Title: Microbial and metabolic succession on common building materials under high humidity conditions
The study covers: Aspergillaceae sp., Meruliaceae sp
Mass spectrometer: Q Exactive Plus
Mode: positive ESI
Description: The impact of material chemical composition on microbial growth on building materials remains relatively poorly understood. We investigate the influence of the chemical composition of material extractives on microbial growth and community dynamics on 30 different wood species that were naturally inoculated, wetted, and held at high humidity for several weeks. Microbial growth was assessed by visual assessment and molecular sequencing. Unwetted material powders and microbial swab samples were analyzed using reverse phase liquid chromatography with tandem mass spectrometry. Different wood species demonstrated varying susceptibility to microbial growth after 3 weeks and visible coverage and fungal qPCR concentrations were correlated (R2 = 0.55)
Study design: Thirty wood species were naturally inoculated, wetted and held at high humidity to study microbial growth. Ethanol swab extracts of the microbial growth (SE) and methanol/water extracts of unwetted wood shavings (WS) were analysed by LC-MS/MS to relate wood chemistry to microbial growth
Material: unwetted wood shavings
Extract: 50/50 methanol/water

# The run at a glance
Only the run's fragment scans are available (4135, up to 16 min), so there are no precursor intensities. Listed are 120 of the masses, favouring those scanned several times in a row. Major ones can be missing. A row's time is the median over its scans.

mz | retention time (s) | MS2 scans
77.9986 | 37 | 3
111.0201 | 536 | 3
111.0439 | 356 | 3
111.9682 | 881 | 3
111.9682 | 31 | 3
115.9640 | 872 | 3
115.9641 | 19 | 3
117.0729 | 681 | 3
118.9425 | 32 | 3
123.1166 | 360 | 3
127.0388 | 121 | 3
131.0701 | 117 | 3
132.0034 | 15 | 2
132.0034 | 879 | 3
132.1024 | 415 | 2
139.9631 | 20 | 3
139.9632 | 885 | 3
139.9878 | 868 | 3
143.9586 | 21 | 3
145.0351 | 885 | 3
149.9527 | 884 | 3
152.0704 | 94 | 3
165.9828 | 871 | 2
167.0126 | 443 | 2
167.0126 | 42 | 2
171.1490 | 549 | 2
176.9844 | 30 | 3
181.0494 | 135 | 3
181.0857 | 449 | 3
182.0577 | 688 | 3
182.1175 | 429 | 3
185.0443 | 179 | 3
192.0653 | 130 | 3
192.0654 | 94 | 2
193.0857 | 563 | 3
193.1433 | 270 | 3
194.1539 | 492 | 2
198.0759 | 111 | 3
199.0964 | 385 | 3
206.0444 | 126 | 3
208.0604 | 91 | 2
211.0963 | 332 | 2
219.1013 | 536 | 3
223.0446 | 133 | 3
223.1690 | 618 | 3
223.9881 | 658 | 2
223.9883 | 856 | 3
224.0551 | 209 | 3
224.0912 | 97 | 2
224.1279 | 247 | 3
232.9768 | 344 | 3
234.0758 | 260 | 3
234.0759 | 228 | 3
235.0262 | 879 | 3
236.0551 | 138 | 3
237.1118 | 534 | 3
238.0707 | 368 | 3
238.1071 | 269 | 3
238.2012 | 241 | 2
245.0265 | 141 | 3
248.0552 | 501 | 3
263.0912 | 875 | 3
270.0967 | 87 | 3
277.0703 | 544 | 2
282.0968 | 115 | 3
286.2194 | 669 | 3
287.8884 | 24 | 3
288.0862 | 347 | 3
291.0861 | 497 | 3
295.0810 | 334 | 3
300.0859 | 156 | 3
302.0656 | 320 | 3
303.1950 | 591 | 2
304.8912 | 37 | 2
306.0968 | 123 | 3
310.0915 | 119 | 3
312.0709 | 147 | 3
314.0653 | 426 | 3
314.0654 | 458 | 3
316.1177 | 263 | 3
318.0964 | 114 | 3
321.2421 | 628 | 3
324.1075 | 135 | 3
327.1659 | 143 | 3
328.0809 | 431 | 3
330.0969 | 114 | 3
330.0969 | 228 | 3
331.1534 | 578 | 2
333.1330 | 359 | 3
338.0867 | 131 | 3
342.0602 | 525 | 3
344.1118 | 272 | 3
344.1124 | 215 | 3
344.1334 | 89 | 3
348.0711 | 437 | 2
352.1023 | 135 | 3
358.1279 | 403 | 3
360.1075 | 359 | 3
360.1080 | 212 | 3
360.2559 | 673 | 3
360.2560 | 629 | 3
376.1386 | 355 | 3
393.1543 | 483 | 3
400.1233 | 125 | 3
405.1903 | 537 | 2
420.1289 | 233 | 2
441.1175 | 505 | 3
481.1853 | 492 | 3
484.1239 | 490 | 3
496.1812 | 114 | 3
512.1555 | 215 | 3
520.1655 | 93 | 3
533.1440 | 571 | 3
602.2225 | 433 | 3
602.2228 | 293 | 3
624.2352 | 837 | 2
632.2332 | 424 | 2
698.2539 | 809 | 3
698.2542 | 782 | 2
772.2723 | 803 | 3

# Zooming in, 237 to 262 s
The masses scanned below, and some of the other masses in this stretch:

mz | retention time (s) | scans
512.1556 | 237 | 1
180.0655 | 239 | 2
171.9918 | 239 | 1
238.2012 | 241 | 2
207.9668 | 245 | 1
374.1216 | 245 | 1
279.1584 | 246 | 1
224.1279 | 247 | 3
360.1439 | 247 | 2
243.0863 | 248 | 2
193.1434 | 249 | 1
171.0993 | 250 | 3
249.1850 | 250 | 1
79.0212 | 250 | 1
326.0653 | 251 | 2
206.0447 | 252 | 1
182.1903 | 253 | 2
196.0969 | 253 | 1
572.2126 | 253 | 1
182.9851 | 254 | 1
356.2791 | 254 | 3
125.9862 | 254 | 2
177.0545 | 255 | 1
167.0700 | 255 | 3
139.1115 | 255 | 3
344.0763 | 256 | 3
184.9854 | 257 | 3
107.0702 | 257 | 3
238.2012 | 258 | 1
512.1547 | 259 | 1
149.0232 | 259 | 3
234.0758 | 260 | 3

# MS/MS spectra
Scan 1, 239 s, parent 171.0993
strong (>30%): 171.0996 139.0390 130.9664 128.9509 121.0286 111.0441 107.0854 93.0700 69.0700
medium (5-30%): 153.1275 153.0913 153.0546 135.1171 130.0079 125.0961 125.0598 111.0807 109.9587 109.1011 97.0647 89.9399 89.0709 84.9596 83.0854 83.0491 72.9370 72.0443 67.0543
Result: The ion is C7H16NaO3+. Another ion of the same compound would help confirm this. Much of the strong signal is not assigned to this ion.

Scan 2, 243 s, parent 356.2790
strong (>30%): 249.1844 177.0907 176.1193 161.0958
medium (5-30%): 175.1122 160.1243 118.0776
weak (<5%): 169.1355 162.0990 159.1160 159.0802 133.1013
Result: [M+NH4]+ of C20H34O4; best candidate, uncertain: 1,4-bis(2-tert-butylperoxypropan-2-yl)benzene, CC(C)(C)OOC(C)(C)c1ccc(C(C)(C)OOC(C)(C)C)cc1. Estimated probability 0.57.
Fragment ions:
118.0776 = C9H10+•
161.0958 = C11H13O+
175.1122 = C12H15O+
176.1193 = C12H16O+•
177.0907 = C11H13O2+
Ranked candidates for C20H34O4 [M+NH4]+:
1,4-bis(2-tert-butylperoxypropan-2-yl)benzene, CC(C)(C)OOC(C)(C)c1ccc(C(C)(C)OOC(C)(C)C)cc1, p=0.57
none of these, p=0.43

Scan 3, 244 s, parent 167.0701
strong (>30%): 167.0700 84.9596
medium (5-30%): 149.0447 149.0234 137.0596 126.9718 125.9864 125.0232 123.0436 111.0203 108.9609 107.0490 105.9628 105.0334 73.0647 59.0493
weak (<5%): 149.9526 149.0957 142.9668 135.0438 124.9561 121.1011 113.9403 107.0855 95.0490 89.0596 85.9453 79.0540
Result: Likely formula C9H10O3 ([M+H]+, ion C9H11O3+). Much of the strong signal is not assigned to this ion.

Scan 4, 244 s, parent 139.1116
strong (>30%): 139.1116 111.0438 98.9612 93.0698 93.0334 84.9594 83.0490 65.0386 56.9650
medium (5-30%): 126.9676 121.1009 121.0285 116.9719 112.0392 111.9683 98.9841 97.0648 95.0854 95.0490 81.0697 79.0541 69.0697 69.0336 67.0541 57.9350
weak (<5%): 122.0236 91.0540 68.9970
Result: The ion is C9H15O+. Much of the strong signal is not assigned to this ion.

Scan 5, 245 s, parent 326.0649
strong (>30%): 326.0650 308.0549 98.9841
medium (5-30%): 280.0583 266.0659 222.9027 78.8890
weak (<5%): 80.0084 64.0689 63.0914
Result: Ion formula probably C17H12NO6+.

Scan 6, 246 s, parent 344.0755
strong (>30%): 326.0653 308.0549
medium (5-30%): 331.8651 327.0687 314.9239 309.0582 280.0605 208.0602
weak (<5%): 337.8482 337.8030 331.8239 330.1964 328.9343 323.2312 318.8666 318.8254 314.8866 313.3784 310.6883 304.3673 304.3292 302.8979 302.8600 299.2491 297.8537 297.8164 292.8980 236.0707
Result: Likely formula C17H13NO7 ([M+H]+, ion C17H14NO7+). Estimated probability 0.84.
Fragment ions:
208.0602 = C10H10NO4+
280.0605 = C16H10NO4+ (CH2O2 + H2O lost)
308.0549 = C17H10NO5+ (2 H2O lost)
326.0653 = C17H12NO6+ (H2O lost)

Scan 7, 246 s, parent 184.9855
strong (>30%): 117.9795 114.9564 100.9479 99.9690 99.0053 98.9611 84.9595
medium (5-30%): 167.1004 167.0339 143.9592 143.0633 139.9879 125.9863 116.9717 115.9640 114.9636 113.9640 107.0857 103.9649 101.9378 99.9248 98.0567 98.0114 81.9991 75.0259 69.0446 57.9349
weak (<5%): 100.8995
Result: Likely inorganic or metal-containing ion. Estimated probability 0.80.

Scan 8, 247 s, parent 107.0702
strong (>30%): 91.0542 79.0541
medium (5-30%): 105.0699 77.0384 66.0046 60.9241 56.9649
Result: The ion is C4H11O3+. Much of the strong signal is not assigned to this ion.

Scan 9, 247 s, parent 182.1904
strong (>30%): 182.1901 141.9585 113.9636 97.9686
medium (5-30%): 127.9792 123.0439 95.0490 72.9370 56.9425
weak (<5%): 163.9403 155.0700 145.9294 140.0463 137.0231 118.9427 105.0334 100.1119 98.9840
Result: Ion formula probably C12H24N+. This scan alone may not settle the call. Much of the strong signal is not assigned to this ion.

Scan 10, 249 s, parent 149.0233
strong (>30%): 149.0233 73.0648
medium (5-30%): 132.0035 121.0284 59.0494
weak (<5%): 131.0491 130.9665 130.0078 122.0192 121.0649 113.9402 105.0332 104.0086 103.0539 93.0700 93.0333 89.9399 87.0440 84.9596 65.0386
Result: Ion formula probably C8H5O3+. Possibly formed in the source.

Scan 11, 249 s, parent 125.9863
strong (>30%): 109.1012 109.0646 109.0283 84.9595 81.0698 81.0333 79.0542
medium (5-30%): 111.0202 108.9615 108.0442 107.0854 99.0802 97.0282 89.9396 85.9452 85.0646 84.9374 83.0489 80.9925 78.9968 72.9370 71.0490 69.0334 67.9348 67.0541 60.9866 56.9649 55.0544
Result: No formula scored well. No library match.

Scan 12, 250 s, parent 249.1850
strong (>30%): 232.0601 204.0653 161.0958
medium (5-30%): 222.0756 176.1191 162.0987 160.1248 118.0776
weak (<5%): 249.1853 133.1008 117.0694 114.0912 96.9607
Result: Likely formula C16H24O2 ([M+H]+, ion C16H25O2+). Much of the strong signal is not assigned to this ion.

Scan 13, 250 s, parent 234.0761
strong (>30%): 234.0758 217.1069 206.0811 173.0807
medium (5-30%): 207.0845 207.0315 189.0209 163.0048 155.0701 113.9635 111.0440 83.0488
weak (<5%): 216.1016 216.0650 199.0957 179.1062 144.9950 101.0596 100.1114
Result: Likely formula C12H11NO4 ([M+H]+, ion C12H12NO4+).

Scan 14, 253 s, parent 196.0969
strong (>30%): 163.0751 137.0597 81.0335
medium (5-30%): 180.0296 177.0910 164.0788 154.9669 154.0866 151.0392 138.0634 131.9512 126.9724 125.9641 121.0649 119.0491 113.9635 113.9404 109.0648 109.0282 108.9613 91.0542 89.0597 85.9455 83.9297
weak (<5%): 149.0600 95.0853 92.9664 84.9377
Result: The ion is C10H14NO3+. Estimated probability 1.00.
Fragment ions:
81.0335 = C5H5O+
89.0597 = C4H9O2+
91.0542 = C7H7+
109.0282 = C6H5O2+ (C4H9NO lost)
109.0648 = C7H9O+ (C3H5NO2 lost)
119.0491 = C8H7O+ (C2H7NO2 lost)
121.0649 = C8H9O+ (C2H5NO2 lost)
137.0597 = C8H9O2+ (C2H5NO lost)
151.0392 = C8H7O3+ (C2H7N lost)
154.0866 = C8H12NO2+ (C2H2O lost)

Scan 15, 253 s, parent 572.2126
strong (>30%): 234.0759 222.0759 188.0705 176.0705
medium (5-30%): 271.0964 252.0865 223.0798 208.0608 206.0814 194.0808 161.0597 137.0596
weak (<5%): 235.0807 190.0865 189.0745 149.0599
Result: Formula candidates: C29H34NO11+, score 0.71. Under C29H34NO11+: assigned ions: 271.0964 C16H15O4+, 252.0865 C12H14NO5+, 234.0759 C12H12NO4+, 222.0759 C11H12NO4+, 208.0608 C10H10NO4+, 206.0814 C11H12NO3+, 194.0808 C10H12NO3+, 190.0865 C11H12NO2+, 188.0705 C11H10NO2+, 176.0705 C10H10NO2+, 161.0597 C10H9O2+, 137.0596 C8H9O2+. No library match.

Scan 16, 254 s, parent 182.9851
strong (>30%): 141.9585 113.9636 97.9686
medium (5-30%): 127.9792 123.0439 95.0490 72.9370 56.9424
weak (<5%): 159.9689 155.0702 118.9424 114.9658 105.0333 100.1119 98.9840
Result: Likely inorganic or metal-containing ion. Estimated probability 0.80.

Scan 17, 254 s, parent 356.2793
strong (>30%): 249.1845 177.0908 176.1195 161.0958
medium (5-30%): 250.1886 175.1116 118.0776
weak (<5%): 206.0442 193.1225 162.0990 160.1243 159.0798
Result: Ion formula probably C20H38NO4+. Estimated probability 0.78.
Fragment ions:
118.0776 = C9H10+•
161.0958 = C11H13O+
175.1116 = C12H15O+
176.1195 = C12H16O+•
177.0908 = C11H13O2+

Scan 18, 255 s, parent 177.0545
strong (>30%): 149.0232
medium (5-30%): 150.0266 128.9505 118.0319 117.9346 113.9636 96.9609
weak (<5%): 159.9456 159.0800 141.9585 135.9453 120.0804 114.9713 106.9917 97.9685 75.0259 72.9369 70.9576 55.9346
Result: [M+H-H2O]+ of C10H10O4; best candidate, uncertain: Monoethyl phthalate, CCOC(=O)c1ccccc1C(=O)O. Estimated probability 0.52.
Fragment ions:
149.0232 = C8H5O3+ (C2H4 lost)
Ranked candidates for C10H10O4 [M+H-H2O]+:
Monoethyl phthalate, CCOC(=O)c1ccccc1C(=O)O, p=0.52
none of these, p=0.48

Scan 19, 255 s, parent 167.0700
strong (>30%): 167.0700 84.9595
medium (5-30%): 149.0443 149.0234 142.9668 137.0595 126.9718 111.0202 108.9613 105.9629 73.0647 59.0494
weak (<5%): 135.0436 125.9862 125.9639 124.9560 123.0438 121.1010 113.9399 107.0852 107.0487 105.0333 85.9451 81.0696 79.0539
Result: Likely formula C9H10O3 ([M+H]+, ion C9H11O3+).

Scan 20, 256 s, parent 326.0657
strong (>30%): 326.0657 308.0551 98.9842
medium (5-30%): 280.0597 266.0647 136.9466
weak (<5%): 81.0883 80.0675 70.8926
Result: Ion formula probably C17H12NO6+.

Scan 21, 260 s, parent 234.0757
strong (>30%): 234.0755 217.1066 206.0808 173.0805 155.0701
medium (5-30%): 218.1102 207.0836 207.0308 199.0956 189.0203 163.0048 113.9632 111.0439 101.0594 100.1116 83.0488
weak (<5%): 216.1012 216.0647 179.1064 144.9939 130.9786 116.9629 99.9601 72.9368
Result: Likely formula C12H11NO4 ([M+H]+, ion C12H12NO4+).

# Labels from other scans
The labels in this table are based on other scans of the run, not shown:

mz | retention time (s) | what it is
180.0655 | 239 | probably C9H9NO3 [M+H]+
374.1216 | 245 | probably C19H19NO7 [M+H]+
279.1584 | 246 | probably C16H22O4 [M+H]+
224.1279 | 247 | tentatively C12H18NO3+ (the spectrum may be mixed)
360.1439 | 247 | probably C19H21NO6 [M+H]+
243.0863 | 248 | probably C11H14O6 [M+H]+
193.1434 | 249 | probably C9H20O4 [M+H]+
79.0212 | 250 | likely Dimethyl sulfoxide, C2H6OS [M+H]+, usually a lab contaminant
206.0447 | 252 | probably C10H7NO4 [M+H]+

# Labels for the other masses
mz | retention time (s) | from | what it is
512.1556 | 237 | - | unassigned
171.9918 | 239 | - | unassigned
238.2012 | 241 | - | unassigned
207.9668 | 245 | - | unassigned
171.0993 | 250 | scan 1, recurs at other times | probably C7H16NaO3+ (the spectrum may be mixed) (perhaps background, or a peak's tail)
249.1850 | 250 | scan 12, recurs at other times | probably C16H24O2 [M+H]+ (the spectrum may be mixed) (perhaps background, or a peak's tail)
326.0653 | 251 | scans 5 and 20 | tentatively C17H12NO6+
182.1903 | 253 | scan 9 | tentatively C12H24N+ (the spectrum may be mixed)
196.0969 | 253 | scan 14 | C10H14NO3+
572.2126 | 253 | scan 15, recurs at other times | unassigned (perhaps background, or a peak's tail)
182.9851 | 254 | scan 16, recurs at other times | probably an inorganic or metal-containing ion (perhaps background, or a peak's tail)
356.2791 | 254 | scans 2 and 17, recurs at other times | tentatively 1,4-bis(2-tert-butylperoxypropan-2-yl)benzene, C20H34O4 [M+NH4]+, usually a lab contaminant (perhaps background, or a peak's tail)
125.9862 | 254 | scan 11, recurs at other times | unassigned (perhaps background, or a peak's tail)
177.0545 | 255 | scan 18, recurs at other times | tentatively Monoethyl phthalate, C10H10O4 [M+H-H2O]+, usually a lab contaminant (perhaps background, or a peak's tail)
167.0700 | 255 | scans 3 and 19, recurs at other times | probably C9H10O3 [M+H]+ (the spectrum may be mixed) (perhaps background, or a peak's tail)
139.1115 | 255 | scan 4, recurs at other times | probably C9H15O+ (the spectrum may be mixed) (perhaps background, or a peak's tail)
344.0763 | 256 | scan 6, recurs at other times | probably C17H13NO7 [M+H]+ (perhaps background, or a peak's tail)
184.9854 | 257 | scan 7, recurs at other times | probably an inorganic or metal-containing ion (perhaps background, or a peak's tail)
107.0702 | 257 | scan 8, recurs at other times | probably C4H11O3+ (the spectrum may be mixed) (perhaps background, or a peak's tail)
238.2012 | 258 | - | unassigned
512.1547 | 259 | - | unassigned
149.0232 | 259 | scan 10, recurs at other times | tentatively C8H5O3+ (perhaps background, or a peak's tail)
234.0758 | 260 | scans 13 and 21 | probably C12H11NO4 [M+H]+